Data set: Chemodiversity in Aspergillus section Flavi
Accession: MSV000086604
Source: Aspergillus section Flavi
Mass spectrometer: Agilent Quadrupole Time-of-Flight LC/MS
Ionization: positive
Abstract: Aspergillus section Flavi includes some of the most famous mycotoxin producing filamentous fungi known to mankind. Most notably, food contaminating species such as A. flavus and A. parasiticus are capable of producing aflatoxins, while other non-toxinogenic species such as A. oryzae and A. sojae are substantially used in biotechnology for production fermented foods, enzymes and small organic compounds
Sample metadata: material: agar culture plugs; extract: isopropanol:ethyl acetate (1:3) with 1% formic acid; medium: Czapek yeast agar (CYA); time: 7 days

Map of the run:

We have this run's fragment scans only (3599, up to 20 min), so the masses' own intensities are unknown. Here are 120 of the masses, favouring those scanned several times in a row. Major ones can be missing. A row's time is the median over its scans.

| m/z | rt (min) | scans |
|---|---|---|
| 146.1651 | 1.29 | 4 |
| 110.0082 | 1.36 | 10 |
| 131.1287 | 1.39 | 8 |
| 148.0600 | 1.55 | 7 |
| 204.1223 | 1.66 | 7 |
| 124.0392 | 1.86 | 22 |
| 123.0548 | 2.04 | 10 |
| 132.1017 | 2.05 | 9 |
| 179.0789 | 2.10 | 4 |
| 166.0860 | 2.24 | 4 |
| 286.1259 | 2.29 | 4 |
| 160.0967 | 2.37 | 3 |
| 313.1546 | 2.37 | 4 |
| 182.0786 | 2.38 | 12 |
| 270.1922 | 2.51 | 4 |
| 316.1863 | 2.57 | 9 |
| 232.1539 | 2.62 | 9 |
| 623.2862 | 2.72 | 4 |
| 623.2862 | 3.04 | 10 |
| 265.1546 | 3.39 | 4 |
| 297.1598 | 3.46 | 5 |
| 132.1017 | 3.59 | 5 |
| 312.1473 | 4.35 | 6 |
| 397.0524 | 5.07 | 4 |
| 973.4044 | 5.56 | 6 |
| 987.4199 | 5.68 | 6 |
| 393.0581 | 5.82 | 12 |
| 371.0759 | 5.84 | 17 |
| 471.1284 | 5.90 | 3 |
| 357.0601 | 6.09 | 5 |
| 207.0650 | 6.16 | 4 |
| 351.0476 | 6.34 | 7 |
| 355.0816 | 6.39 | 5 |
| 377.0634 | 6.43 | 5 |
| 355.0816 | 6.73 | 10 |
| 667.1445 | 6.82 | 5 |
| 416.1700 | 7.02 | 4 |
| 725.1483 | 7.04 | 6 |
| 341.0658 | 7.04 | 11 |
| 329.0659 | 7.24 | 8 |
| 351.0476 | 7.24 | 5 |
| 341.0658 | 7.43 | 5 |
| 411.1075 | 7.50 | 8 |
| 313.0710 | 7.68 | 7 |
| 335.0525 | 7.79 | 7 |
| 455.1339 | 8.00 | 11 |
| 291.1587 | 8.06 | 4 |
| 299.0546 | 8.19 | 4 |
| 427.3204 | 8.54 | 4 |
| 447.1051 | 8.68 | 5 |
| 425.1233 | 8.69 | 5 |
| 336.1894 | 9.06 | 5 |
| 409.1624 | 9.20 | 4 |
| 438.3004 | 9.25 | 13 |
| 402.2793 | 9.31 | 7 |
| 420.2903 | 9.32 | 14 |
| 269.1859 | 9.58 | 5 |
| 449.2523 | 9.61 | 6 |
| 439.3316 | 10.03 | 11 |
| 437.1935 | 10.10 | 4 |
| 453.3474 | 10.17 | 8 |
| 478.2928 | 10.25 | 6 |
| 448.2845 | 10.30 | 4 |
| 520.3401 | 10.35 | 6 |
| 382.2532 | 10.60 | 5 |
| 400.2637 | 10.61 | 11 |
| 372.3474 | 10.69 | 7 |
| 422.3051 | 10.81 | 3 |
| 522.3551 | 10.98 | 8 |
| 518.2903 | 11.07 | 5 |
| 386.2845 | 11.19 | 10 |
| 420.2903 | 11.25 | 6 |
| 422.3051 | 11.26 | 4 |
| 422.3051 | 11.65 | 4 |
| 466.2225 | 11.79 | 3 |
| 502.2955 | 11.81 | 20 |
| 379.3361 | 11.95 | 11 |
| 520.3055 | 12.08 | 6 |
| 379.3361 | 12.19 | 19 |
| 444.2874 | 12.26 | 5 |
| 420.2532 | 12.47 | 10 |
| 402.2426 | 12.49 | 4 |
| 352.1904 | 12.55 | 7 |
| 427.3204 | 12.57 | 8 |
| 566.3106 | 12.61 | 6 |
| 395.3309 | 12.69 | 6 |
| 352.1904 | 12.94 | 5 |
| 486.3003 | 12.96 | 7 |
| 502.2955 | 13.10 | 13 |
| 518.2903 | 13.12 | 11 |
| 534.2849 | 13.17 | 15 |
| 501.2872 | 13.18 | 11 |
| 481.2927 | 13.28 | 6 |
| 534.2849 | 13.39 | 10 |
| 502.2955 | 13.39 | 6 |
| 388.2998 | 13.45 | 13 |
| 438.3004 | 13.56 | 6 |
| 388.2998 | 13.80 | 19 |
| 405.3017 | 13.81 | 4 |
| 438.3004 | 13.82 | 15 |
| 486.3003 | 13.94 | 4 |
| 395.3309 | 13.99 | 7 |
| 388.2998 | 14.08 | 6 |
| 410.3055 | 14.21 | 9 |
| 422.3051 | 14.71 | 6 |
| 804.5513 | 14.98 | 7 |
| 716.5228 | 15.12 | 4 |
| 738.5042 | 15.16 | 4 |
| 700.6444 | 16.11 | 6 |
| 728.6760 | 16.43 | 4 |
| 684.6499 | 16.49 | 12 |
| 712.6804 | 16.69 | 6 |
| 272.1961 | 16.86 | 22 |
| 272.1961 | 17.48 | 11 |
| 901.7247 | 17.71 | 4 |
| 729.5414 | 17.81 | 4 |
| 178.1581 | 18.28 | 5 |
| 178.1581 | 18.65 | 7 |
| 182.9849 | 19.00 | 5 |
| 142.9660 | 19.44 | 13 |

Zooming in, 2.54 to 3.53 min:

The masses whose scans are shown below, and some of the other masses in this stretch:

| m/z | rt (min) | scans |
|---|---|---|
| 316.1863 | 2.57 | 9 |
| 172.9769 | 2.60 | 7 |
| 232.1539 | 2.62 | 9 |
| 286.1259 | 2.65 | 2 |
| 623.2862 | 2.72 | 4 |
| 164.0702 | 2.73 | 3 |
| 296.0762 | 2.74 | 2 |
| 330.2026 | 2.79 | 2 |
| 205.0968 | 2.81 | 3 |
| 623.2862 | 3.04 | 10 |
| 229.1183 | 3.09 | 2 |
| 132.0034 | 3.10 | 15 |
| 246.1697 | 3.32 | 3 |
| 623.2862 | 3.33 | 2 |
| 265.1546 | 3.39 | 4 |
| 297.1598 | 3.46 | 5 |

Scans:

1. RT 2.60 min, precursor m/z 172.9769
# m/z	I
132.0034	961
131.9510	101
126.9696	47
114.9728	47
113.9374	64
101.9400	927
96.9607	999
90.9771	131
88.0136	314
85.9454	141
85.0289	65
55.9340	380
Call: Reads as inorganic or metal-containing ion. (p = 0.80)

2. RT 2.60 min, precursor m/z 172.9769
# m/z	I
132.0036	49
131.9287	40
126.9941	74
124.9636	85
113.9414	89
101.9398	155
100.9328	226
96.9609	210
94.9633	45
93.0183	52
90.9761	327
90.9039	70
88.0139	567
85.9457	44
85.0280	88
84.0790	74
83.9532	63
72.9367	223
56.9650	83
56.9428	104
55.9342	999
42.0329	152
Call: Reads as inorganic or metal-containing ion. (p = 0.80)

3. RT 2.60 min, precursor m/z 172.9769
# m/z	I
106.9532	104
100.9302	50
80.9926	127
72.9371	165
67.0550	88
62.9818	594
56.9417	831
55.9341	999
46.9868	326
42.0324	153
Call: Reads as inorganic or metal-containing ion. (p = 0.80)

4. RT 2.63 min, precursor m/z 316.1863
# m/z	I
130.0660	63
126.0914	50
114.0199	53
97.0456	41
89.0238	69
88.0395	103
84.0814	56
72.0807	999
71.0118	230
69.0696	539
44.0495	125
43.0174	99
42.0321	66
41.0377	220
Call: Level 3: related to the [M+H]+ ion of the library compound, CC(C)CCNC(=O)C(CC(C)C)NC(=O)C1OC1C(=O)O, with +N -CH (+0.9952 Da). 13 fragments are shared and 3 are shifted. So [M+H]+ of C14H25N3O5. The link is tentative.
Peak formulas, by exact mass: 89.0238 C3H5O3+; 88.0395 C3H6NO2+; 84.0814 C5H10N+; 72.0807 C4H10N+; 71.0118 C3H3O2+; 69.0696 C5H9+; 44.0495 C2H6N+; 43.0174 C2H3O+; 41.0377 C3H5+

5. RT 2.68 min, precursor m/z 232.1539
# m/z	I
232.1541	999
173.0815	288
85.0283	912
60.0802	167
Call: Fragments are those of a acylcarnitine. Mass fits CAR 4:0, C11H21NO4, as [M+H]+.
Peak formulas, by exact mass: 232.1541 C11H22NO4+ (precursor); 173.0815 C8H13O4+; 85.0283 C4H5O2+; 60.0802 C3H10N+

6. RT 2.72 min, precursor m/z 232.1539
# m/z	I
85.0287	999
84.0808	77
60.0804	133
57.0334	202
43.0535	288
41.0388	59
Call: Ion formula C11H22NO4+; adduct and structure open. (p = 1.00). Likely class: Fatty Acyls.
Peak formulas, by exact mass: 85.0287 C4H5O2+; 84.0808 C5H10N+; 60.0804 C3H10N+; 57.0334 C3H5O+; 43.0535 C3H7+; 41.0388 C3H5+

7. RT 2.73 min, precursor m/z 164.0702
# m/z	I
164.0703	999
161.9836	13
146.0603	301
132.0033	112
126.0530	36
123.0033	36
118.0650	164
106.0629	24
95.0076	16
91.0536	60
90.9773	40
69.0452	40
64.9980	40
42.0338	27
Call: C9H10NO2+; most likely C9H9NO2 as [M+H]+. No structure assigned. (p = 0.93).
Peak formulas, by exact mass: 164.0703 C9H10NO2+ (precursor); 146.0603 C9H8NO+; 118.0650 C8H8N+; 91.0536 C7H7+; 42.0338 C2H4N+

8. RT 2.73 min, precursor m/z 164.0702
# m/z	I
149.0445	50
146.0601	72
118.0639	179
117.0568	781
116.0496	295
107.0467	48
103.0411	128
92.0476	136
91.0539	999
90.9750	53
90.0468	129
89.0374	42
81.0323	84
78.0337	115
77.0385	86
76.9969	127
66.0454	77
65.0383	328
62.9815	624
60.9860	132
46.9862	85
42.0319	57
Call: Ion formula C9H10NO2+; adduct and structure open. (p = 1.00).
Peak formulas, by exact mass: 146.0601 C9H8NO+; 118.0639 C8H8N+; 117.0568 C8H7N+•; 116.0496 C8H6N+; 103.0411 C7H5N+•; 91.0539 C7H7+; 90.0468 C7H6+•; 78.0337 C5H4N+; 77.0385 C6H5+; 65.0383 C5H5+

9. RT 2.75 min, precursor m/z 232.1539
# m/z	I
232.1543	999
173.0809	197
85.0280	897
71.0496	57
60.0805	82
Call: C11H22NO4, seen as [M]+: CAR 4:0. Class: acylcarnitine.
Peak formulas, by exact mass: 232.1543 C11H22NO4+ (precursor); 173.0809 C8H13O4+; 85.0280 C4H5O2+; 71.0496 C4H7O+; 60.0805 C3H10N+

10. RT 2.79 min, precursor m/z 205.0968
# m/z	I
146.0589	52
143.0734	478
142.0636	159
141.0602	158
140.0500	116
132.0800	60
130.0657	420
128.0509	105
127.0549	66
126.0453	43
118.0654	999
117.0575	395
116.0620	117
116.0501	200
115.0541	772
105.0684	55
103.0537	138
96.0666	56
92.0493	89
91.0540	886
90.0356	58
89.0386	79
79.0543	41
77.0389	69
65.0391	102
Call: C11H13N2O2+; most likely C11H12N2O2 as [M+H]+. No structure assigned. (p = 0.96).
Peak formulas, by exact mass: 146.0589 C9H8NO+; 143.0734 C10H9N+•; 140.0500 C10H6N+; 132.0800 C9H10N+; 130.0657 C9H8N+; 127.0549 C10H7+; 118.0654 C8H8N+; 117.0575 C8H7N+•; 116.0620 C9H8+•; 116.0501 C8H6N+; 115.0541 C9H7+; 103.0537 C8H7+; 92.0493 C6H6N+; 91.0540 C7H7+; 89.0386 C7H5+; 79.0543 C6H7+; 77.0389 C6H5+; 65.0391 C5H5+

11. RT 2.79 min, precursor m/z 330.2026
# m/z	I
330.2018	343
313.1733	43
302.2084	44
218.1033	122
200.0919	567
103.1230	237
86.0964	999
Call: C15H28N3O5+; most likely C15H27N3O5 as [M+H]+. No structure assigned. (p = 0.88). Likely class: Carboxylic acids and derivatives.
Ranked candidates for C15H27N3O5 [M+H]+: 0.20 CCC(C)C(NC(=O)C1OC1C(=O)O)C(=O)NCCCCCN; 0.12 CC(C)CC(NC(=O)C1OC1C(=O)O)C(=O)NCCCCCN (in silico); 0.68 not listed
Peak formulas, by exact mass: 330.2018 C15H28N3O5+ (precursor); 200.0919 C9H14NO4+; 103.1230 C5H15N2+; 86.0964 C5H12N+

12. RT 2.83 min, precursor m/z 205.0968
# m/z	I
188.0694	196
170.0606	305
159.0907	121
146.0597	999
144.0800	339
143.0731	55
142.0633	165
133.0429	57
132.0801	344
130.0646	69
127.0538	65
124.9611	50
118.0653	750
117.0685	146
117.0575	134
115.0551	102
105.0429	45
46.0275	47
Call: Neutral formula C11H12N2O2 ([M+H]+); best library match Tryptophan, SMILES NC(Cc1c[nH]c2ccccc12)C(=O)O. No standard was run, so an isomer is possible. Belongs to Organoheterocyclic compounds > Indoles and derivatives.
Peak formulas, by exact mass: 188.0694 C11H10NO2+; 170.0606 C11H8NO+; 159.0907 C10H11N2+ tryptophan immonium; 146.0597 C9H8NO+; 144.0800 C10H10N+; 132.0801 C9H10N+ from *Cc1c[nH]c2ccccc12; 130.0646 C9H8N+ indolylmethyl (quinolinium); 127.0538 C10H7+; 118.0653 C8H8N+ from *c1c[nH]c2ccccc12; 117.0575 C8H7N+•

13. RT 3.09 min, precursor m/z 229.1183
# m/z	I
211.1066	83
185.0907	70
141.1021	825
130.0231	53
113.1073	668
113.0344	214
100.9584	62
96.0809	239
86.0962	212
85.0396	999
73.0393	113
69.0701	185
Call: C10H17N2O4+; most likely C10H16N2O4 as [M+H]+. No structure assigned. (p = 0.97). Likely class: Carboxylic acids and derivatives.
Ranked candidates for C10H16N2O4 [M+H]+: 0.10 2-(5-butan-2-yl-3,6-dioxopiperazin-2-yl)acetic acid, CCC(C)C1NC(=O)C(CC(=O)O)NC1=O (in silico); 0.09 CC(C)CC1NC(=O)C(CC(=O)O)NC1=O; 0.81 not listed
Peak formulas, by exact mass: 211.1066 C10H15N2O3+; 141.1021 C7H13N2O+; 113.1073 C6H13N2+; 113.0344 C4H5N2O2+; 96.0809 C6H10N+; 86.0962 C5H12N+; 85.0396 C3H5N2O+; 73.0393 C2H5N2O+; 69.0701 C5H9+

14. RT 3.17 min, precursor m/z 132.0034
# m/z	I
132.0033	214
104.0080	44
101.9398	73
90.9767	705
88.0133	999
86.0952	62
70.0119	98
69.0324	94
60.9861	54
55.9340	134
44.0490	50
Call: Probably not a sample metabolite as such: salt cluster ion, C3H4NO2Na2+. A better scan would help confirm this. (p = 0.94)

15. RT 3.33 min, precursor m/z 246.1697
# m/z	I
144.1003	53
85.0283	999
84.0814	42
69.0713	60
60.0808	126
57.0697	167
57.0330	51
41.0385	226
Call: Ion formula C12H24NO4+; adduct and structure open. (p = 1.00). Likely class: Fatty Acyls.
Peak formulas, by exact mass: 85.0283 C4H5O2+; 84.0814 C5H10N+; 60.0808 C3H10N+; 57.0697 C4H9+; 57.0330 C3H5O+; 41.0385 C3H5+

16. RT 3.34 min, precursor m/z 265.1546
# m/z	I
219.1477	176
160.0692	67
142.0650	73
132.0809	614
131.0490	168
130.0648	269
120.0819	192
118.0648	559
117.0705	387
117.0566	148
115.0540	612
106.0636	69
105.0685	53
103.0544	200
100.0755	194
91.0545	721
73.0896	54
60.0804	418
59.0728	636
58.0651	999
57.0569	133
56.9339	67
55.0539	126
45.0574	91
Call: Ion formula C14H21N2O3+; adduct and structure open. (p = 0.95).
Ranked candidates for C14H21N2O3 [M]+: 0.22 C[N+](C)(C)CC(=O)NC(Cc1ccccc1)C(=O)O (in silico); 0.78 not listed
Peak formulas, by exact mass: 142.0650 C10H8N+; 132.0809 C9H10N+; 131.0490 C9H7O+; 130.0648 C9H8N+; 118.0648 C8H8N+; 117.0705 C9H9+; 115.0540 C9H7+; 103.0544 C8H7+; 100.0755 C5H10NO+; 91.0545 C7H7+; 60.0804 C3H10N+; 58.0651 C3H8N+; 55.0539 C4H7+

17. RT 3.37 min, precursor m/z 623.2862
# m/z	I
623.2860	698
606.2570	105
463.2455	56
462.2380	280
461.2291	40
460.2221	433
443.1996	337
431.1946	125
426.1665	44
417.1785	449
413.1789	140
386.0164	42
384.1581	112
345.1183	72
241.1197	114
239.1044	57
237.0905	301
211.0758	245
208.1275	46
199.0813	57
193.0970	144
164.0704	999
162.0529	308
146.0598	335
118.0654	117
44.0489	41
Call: Ion formula probably C36H39N4O6+. (p = 0.59).
Peak formulas, by exact mass: 623.2860 C36H39N4O6+ (precursor); 606.2570 C36H36N3O6+; 462.2380 C27H32N3O4+; 460.2221 C27H30N3O4+; 443.1996 C32H27O2+; 431.1946 C26H27N2O4+; 426.1665 C22H24N3O6+; 417.1785 C25H25N2O4+; 384.1581 C25H22NO3+; 345.1183 C16H17N4O5+; 241.1197 C14H15N3O+•; 237.0905 C16H13O2+; 211.0758 C14H11O2+; 199.0813 C7H11N4O3+; 193.0970 C10H13N2O2+; 164.0704 C9H10NO2+; 146.0598 C9H8NO+; 118.0654 C8H8N+; 44.0489 C2H6N+

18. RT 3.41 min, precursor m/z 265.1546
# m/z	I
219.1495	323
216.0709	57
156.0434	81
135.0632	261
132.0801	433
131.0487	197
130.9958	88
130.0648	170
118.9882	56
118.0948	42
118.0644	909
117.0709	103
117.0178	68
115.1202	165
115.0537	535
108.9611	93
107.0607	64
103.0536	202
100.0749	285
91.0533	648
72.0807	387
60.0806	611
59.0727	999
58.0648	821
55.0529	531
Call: Ion formula C14H21N2O3+; adduct and structure open. (p = 0.95).
Peak formulas, by exact mass: 219.1495 C13H19N2O+; 132.0801 C9H10N+; 131.0487 C9H7O+; 130.0648 C9H8N+; 118.0644 C8H8N+; 115.0537 C9H7+; 107.0607 C6H7N2+; 103.0536 C8H7+; 100.0749 C5H10NO+; 91.0533 C7H7+; 72.0807 C4H10N+; 60.0806 C3H10N+; 58.0648 C3H8N+

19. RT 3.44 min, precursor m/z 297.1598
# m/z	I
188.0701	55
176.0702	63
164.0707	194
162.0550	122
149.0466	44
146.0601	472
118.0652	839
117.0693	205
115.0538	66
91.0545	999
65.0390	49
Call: C18H21N2O2+; most likely C18H20N2O2 as [M+H]+. No structure assigned. (p = 0.98).
Peak formulas, by exact mass: 188.0701 C11H10NO2+; 176.0702 C10H10NO2+; 164.0707 C9H10NO2+; 162.0550 C9H8NO2+; 146.0601 C9H8NO+; 118.0652 C8H8N+; 117.0693 C9H9+; 115.0538 C9H7+; 91.0545 C7H7+; 65.0390 C5H5+

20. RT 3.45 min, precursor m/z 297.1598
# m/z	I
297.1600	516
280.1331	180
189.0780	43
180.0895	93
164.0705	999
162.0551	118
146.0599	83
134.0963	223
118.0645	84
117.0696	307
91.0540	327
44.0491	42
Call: C18H21N2O2+; most likely C18H20N2O2 as [M+H]+. No structure assigned. (p = 0.99).
Peak formulas, by exact mass: 297.1600 C18H21N2O2+ (precursor); 280.1331 C18H18NO2+; 164.0705 C9H10NO2+; 162.0551 C9H8NO2+; 146.0599 C9H8NO+; 134.0963 C9H12N+; 118.0645 C8H8N+; 117.0696 C9H9+; 91.0540 C7H7+; 44.0491 C2H6N+

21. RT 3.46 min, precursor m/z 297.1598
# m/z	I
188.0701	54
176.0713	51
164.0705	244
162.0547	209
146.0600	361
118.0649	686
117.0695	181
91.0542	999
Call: C18H21N2O2+; most likely C18H20N2O2 as [M+H]+. No structure assigned. (p = 0.98).
Peak formulas, by exact mass: 188.0701 C11H10NO2+; 164.0705 C9H10NO2+; 162.0547 C9H8NO2+; 146.0600 C9H8NO+; 118.0649 C8H8N+; 117.0695 C9H9+; 91.0542 C7H7+

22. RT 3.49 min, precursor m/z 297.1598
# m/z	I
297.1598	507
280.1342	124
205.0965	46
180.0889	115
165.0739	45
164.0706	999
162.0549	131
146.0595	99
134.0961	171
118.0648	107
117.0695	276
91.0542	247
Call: C18H21N2O2+; most likely C18H20N2O2 as [M+H]+. No structure assigned. (p = 0.99).
Peak formulas, by exact mass: 297.1598 C18H21N2O2+ (precursor); 205.0965 C11H13N2O2+; 180.0889 C9H12N2O2+•; 164.0706 C9H10NO2+; 162.0549 C9H8NO2+; 146.0595 C9H8NO+; 134.0961 C9H12N+; 118.0648 C8H8N+; 117.0695 C9H9+; 91.0542 C7H7+

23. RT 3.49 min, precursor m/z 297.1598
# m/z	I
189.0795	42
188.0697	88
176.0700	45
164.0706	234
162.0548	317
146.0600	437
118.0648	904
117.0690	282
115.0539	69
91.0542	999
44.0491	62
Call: C18H21N2O2+; most likely C18H20N2O2 as [M+H]+. No structure assigned. (p = 0.98).
Peak formulas, by exact mass: 188.0697 C11H10NO2+; 176.0700 C10H10NO2+; 164.0706 C9H10NO2+; 162.0548 C9H8NO2+; 146.0600 C9H8NO+; 118.0648 C8H8N+; 117.0690 C9H9+; 115.0539 C9H7+; 91.0542 C7H7+; 44.0491 C2H6N+

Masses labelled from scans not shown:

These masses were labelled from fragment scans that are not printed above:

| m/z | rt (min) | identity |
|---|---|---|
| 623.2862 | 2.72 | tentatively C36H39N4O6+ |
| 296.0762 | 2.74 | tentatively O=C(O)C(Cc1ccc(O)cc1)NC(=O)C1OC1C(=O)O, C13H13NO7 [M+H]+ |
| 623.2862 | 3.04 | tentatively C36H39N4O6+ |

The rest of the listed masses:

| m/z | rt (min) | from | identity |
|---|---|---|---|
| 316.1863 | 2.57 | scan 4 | probably C14H25N3O5 [M+H]+ |
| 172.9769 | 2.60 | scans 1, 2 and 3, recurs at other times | probably an inorganic or metal-containing ion (perhaps background, or a peak's tail) |
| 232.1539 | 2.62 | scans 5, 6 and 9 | CAR 4:0, C11H21NO4 [M+H]+ |
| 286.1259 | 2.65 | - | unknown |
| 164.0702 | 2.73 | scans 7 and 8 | probably C9H9NO2 [M+H]+ |
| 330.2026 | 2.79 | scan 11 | probably C15H27N3O5 [M+H]+ |
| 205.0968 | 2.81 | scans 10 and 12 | putatively Tryptophan, C11H12N2O2 [M+H]+ |
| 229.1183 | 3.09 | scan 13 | probably C10H16N2O4 [M+H]+ |
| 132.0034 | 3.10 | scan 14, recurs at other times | probably a salt cluster ion (perhaps background, or a peak's tail) |
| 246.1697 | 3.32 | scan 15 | C12H24NO4+ |
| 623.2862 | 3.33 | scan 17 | tentatively C36H39N4O6+ |
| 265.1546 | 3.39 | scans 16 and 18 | C14H21N2O3+ |
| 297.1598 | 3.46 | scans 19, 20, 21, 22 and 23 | probably C18H20N2O2 [M+H]+ |